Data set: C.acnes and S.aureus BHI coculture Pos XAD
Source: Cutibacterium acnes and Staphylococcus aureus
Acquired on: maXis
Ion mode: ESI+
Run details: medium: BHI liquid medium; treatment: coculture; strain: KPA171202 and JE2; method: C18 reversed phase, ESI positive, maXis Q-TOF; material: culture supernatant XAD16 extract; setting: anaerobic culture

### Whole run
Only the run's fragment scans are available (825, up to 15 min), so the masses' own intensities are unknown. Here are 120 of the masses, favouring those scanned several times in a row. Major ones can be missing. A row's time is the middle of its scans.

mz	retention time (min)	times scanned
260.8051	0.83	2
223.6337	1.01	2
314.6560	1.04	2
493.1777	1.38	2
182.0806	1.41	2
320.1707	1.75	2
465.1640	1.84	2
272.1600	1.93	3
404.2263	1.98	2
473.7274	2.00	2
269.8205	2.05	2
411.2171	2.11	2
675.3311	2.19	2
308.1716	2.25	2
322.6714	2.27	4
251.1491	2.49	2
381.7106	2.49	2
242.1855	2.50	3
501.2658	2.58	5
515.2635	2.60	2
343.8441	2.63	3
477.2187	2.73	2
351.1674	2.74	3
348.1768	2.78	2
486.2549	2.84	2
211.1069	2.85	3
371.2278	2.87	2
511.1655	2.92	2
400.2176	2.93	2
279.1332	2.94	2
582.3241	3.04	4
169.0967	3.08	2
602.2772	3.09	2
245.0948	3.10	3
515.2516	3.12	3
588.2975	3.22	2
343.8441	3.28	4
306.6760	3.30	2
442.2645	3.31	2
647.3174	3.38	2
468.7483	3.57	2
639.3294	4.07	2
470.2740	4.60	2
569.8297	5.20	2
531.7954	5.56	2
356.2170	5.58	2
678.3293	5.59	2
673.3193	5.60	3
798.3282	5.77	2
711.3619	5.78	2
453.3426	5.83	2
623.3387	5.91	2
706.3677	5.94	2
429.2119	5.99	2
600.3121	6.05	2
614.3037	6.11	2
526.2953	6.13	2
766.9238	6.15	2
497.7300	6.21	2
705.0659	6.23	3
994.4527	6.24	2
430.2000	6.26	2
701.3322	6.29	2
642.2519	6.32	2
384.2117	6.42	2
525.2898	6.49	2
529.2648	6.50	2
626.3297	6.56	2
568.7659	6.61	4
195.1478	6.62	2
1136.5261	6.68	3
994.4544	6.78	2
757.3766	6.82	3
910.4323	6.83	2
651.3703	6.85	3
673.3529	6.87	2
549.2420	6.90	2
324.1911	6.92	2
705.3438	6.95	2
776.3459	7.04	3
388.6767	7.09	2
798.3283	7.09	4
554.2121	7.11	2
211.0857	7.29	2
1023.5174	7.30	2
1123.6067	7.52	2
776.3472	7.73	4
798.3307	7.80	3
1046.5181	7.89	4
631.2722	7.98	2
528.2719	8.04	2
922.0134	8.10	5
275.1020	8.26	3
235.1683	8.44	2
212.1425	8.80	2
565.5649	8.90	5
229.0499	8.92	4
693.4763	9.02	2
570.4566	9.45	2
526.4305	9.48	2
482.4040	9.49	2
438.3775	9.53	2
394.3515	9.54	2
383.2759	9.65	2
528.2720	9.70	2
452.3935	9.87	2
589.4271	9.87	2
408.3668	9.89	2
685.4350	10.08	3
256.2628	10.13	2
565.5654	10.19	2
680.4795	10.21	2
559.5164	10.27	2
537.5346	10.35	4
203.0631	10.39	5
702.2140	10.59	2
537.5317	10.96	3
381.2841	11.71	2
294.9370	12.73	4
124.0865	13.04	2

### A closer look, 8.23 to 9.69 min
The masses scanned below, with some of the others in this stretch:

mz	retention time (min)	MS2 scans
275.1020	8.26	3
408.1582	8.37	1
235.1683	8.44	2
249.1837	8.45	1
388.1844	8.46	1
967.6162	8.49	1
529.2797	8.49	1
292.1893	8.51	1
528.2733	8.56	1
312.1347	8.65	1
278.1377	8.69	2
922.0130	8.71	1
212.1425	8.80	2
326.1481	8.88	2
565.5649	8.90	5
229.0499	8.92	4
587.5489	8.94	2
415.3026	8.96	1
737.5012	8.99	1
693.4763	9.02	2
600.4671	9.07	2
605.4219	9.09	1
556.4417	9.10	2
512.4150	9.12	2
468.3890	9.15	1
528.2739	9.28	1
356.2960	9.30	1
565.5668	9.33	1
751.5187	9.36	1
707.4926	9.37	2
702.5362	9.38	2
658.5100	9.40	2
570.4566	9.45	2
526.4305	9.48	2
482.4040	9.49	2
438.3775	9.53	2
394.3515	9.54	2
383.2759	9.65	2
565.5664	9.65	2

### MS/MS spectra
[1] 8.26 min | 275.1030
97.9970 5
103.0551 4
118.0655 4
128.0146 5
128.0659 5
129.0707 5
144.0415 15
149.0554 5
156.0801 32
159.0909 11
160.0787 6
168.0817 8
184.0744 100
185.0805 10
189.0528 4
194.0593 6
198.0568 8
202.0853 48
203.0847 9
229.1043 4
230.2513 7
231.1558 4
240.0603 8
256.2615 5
Fragments with one fitting formula: 159.0909 C10H11N2+, 156.0801 C11H10N+.

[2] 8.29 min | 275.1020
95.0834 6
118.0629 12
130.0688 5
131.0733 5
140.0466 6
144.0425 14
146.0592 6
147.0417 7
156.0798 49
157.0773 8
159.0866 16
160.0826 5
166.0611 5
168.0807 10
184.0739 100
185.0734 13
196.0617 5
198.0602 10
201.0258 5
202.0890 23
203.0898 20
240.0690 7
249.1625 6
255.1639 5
Fragments with one fitting formula: 168.0807 C12H10N+, 156.0798 C11H10N+.

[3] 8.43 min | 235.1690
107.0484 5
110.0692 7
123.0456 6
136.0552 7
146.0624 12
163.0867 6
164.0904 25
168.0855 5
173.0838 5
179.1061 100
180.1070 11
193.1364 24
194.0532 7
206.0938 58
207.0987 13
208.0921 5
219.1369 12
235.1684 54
[M+H]+ of C15H22O2, probably 3,5-Ditert-butyl-4-hydroxybenzaldehyde, CC(C)(C)c1cc(C=O)cc(C(C)(C)C)c1O.

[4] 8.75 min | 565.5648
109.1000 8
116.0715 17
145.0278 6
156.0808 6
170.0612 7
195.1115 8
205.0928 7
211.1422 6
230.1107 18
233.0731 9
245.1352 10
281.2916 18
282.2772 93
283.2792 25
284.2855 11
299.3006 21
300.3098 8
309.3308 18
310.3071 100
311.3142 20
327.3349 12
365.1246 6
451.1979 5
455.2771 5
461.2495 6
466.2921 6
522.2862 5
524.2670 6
Best ion formula, uncertain: C36H73N2O2+. Much of the strong signal is not assigned to this ion.

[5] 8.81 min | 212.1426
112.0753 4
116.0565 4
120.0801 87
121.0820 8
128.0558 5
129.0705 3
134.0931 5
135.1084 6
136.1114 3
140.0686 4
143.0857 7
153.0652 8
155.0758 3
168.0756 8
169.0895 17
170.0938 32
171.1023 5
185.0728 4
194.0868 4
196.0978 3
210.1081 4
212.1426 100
Tentatively N-phenyl-4-propan-2-ylaniline, CC(C)c1ccc(Nc2ccccc2)cc1 (C15H17N, [M+H]+). A better scan would help confirm this.
Annotated peaks:
  m/z 120.0801 C8H10N+
  m/z 143.0857 C11H11+
  m/z 212.1426 precursor
Structure candidates for C15H17N [M+H]+, most likely first:
  N-phenyl-4-propan-2-ylaniline, CC(C)c1ccc(Nc2ccccc2)cc1 (51%)
  not listed (49%)

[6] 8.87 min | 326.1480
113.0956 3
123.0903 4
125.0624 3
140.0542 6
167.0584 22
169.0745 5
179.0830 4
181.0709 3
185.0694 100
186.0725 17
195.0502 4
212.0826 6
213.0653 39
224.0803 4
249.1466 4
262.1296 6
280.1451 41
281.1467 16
C18H20N3O3+; most likely C18H19N3O3 as [M+H]+. No structure assigned. A better scan would help confirm this.
Annotated peaks:
  m/z 169.0745 C11H9N2+
  m/z 185.0694 C11H9N2O+
  m/z 213.0653 C12H9N2O2+
Structure candidates for C18H19N3O3 [M+H]+, most likely first:
  CCC(C)C(NC(=O)c1cc2c(cn1)[nH]c1ccccc12)C(=O)O (8%)
  CCC(C)C(NC(=O)c1nccc2c1[nH]c1ccccc12)C(=O)O (in silico) (7%)
  CC(C)CC(NC(=O)c1cc2c(cn1)[nH]c1ccccc12)C(=O)O (3%)
  not listed (82%)

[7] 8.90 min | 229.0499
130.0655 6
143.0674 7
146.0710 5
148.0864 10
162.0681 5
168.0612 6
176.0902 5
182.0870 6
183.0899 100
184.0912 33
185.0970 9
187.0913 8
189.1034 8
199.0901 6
Fragments with one fitting formula: 148.0864 C8H10N3+, 146.0710 C8H8N3+.

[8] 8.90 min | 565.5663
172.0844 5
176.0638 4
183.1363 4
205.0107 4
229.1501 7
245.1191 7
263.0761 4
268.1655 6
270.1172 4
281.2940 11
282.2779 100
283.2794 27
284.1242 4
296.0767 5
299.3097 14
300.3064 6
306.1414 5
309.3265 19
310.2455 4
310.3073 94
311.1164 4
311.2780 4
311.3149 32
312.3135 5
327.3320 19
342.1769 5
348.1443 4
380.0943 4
The ion is C36H73N2O2+. A better scan would help confirm this. Much of the strong signal is not assigned to this ion.

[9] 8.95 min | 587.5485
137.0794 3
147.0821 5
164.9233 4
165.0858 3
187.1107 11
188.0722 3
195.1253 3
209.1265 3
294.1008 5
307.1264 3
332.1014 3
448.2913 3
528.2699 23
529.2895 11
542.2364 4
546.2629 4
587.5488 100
Best ion formula, uncertain: C36H72N2NaO2+. Another ion of the same compound would help confirm this.

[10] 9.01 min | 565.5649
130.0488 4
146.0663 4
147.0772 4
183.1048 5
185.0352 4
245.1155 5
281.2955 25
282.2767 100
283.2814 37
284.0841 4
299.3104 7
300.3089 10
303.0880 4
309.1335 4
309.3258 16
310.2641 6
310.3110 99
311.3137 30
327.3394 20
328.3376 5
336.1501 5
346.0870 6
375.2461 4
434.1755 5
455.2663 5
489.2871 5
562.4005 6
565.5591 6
The ion is C36H73N2O2+. A better scan would help confirm this.

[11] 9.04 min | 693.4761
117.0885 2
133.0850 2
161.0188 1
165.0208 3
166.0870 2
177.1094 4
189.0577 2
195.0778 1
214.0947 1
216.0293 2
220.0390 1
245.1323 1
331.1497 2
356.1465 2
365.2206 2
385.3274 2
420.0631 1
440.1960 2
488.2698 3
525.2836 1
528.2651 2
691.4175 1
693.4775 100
Best ion formula, uncertain: C34H70NaO12+. Another ion of the same compound would help confirm this.

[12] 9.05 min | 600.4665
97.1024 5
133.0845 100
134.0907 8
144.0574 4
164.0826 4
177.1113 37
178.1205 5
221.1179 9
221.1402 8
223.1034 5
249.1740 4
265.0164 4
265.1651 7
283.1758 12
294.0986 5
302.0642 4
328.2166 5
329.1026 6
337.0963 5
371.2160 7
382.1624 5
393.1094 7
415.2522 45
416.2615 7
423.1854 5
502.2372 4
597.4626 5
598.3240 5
Tentatively Polidocanol, CCCCCCCCCCCCOCCOCCOCCOCCOCCOCCOCCOCCOCCO or a related isomer (C30H62O10, [M+NH4]+). Likely class: Organooxygen compounds.
Annotated peaks:
  m/z 133.0845 C6H13O3+
  m/z 177.1113 C8H17O4+
  m/z 283.1758 C15H25NO4+•
  m/z 415.2522 C18H39O10+

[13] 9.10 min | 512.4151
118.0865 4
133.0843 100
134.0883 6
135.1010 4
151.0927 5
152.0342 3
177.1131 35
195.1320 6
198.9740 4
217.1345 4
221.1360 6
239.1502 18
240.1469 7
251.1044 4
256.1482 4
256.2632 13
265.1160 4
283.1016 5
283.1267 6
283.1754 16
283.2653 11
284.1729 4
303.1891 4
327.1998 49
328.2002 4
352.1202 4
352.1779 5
Best ion formula, uncertain: C26H58NO8+. A better scan would help confirm this.

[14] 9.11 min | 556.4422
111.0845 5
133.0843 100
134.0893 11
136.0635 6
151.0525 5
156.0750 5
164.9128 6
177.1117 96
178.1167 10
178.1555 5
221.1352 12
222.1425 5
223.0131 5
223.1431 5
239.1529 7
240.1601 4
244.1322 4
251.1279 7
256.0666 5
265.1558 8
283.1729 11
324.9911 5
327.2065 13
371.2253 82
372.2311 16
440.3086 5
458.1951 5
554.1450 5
C28H62NO9+; most likely C28H58O9 as [M+NH4]+. No structure assigned. A better scan would help confirm this.
Annotated peaks:
  m/z 177.1117 C8H17O4+
  m/z 251.1279 C14H19O4+
  m/z 371.2253 C16H35O9+
Structure candidates for C28H58O9 [M+NH4]+, most likely first:
  Octaethylene glycol monododecyl ether, CCCCCCCCCCCCOCCOCCOCCOCCOCCOCCOCCOCCO (38%)
  not listed (62%)

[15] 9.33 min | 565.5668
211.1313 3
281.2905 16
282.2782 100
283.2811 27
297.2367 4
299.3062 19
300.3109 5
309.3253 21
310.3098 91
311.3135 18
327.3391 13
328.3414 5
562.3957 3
Likely N-[2-(hexadecanoylamino)ethyl]octadecanamide, CCCCCCCCCCCCCCCCCC(=O)NCCNC(=O)CCCCCCCCCCCCCCC or a close isomer (C36H72N2O2, [M+H]+). Likely class: Fatty Acyls. A better scan would help confirm this.
Annotated peaks:
  m/z 282.2782 C18H36NO+
  m/z 309.3253 C20H41N2+
  m/z 310.3098 C20H40NO+

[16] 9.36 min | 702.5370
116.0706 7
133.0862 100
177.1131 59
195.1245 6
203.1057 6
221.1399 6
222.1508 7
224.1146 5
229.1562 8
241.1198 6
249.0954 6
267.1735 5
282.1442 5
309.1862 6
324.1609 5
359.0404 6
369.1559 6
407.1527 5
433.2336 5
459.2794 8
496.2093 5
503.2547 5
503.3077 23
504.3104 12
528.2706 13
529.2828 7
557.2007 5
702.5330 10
Best ion formula, uncertain: C35H76NO12+. A better scan would help confirm this.

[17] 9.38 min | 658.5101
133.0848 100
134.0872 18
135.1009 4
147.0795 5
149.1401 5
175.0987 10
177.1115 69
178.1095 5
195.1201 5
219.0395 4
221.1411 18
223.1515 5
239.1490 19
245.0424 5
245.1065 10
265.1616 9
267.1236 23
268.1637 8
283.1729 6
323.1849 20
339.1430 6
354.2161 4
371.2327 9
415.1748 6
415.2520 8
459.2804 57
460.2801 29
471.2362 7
Best ion formula, uncertain: C33H72NO11+. A better scan would help confirm this.
Annotated peaks:
  m/z 133.0848 C6H13O3+
  m/z 135.1009 C6H15O3+
  m/z 147.0795 C10H11O+
  m/z 177.1115 C8H17O4+
  m/z 221.1411 C13H19NO2+•
  m/z 239.1490 C10H23O6+
  m/z 323.1849 C18H27O5+
  m/z 415.2520 C18H39O10+
Structure candidates for C33H68O11 [M+NH4]+, most likely first:
  C13-Alcohol-10-ethoxylate, CCCCCCCCCCCCCOCCOCCOCCOCCOCCOCCOCCOCCOCCOCCO (19%)
  not listed (81%)

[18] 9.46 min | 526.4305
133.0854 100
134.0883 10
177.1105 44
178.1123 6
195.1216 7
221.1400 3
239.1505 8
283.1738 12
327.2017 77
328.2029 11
C27H60NO8+; most likely C27H56O8 as [M+NH4]+. No structure assigned.

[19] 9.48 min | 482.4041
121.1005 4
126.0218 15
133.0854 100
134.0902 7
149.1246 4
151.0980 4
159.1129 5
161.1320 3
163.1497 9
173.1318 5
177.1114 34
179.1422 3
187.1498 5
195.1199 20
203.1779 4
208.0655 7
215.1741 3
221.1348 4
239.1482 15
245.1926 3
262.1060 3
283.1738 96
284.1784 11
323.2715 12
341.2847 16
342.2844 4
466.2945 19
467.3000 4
Fragments with one fitting formula: 173.1318 C13H17+, 133.0854 C6H13O3+. Possible markers: 133.0854 (polyethylene glycol unit).

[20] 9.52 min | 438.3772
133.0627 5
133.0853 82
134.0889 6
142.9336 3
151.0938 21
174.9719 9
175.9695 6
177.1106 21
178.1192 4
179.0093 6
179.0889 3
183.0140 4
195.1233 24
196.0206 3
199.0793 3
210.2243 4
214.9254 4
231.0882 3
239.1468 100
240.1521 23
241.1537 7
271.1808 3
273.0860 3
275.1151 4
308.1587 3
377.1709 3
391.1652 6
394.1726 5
The ion is C23H52NO6+. A better scan would help confirm this.

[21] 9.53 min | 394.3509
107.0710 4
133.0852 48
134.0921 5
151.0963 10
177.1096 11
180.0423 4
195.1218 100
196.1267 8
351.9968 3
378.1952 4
Best ion formula, uncertain: C21H48NO5+. A better scan would help confirm this.
Annotated peaks:
  m/z 151.0963 C6H15O4+
  m/z 195.1218 C8H19O5+
Structure candidates for C21H44O5 [M+NH4]+, most likely first:
  2-[2-[2-(2-tridecoxyethoxy)ethoxy]ethoxy]ethanol, CCCCCCCCCCCCCOCCOCCOCCOCCO (26%)
  not listed (74%)

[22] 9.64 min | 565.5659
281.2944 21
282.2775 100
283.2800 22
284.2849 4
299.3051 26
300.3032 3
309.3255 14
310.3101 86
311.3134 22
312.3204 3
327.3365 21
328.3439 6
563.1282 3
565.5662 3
Likely N-[2-(hexadecanoylamino)ethyl]octadecanamide, CCCCCCCCCCCCCCCCCC(=O)NCCNC(=O)CCCCCCCCCCCCCCC or a close isomer (C36H72N2O2, [M+H]+).
Annotated peaks:
  m/z 281.2944 C18H37N2+
  m/z 282.2775 C18H36NO+
  m/z 299.3051 C18H39N2O+
  m/z 309.3255 C20H41N2+
  m/z 310.3101 C20H40NO+
  m/z 327.3365 C20H43N2O+
  m/z 565.5662 precursor

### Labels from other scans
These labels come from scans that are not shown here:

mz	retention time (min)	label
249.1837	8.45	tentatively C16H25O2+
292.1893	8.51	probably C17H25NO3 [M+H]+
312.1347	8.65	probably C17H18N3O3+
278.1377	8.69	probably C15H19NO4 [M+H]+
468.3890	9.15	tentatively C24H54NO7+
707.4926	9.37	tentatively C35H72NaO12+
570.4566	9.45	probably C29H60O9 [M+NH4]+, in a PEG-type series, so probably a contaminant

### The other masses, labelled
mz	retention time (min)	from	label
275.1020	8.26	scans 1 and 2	unknown
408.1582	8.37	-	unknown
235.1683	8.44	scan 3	likely 3,5-Ditert-butyl-4-hydroxybenzaldehyde, C15H22O2 [M+H]+, usually a lab contaminant
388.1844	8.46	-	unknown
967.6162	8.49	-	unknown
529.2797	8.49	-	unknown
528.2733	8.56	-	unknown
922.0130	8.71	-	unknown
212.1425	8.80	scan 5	tentatively N-phenyl-4-propan-2-ylaniline, C15H17N [M+H]+, usually a lab contaminant
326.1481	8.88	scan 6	probably C18H19N3O3 [M+H]+
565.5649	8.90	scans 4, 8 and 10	tentatively C36H73N2O2+ (the spectrum may be mixed)
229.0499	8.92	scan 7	unknown
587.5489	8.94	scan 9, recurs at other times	tentatively C36H72N2NaO2+ (perhaps background, or a peak's tail)
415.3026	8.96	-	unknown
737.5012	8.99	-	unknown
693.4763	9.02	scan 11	tentatively C34H70NaO12+
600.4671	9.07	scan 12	tentatively Polidocanol or an isomer, C30H62O10 [M+NH4]+, usually a lab contaminant
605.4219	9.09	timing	probably [M+Na]+ of the molecule that gives 600.4671 (tentatively Polidocanol or an isomer), usually a lab contaminant
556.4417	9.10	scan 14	probably C28H58O9 [M+NH4]+
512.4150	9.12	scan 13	tentatively C26H58NO8+
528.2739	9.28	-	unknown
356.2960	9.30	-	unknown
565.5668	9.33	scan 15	likely N-[2-(hexadecanoylamino)ethyl]octadecanamide or an isomer, C36H72N2O2 [M+H]+, usually a lab contaminant
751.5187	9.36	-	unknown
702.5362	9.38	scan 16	tentatively C35H76NO12+
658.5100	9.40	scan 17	tentatively C33H72NO11+
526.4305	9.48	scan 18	probably C27H56O8 [M+NH4]+, in a PEG-type series, so probably a contaminant
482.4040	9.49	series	probably a PEG-type polymer or detergent, one of a series with steps of C2H4O
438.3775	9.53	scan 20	probably C23H52NO6+, in a PEG-type series, so probably a contaminant
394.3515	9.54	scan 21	tentatively C21H48NO5+, in a PEG-type series, so probably a contaminant
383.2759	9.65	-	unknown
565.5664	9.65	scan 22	likely N-[2-(hexadecanoylamino)ethyl]octadecanamide or an isomer, C36H72N2O2 [M+H]+, usually a lab contaminant

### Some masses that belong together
- At 9.07 min, 2 masses probably come from one molecule, tentatively Polidocanol or an isomer (C30H62O10), usually a lab contaminant: 600.4671 [M+NH4]+ and 605.4219 [M+Na]+.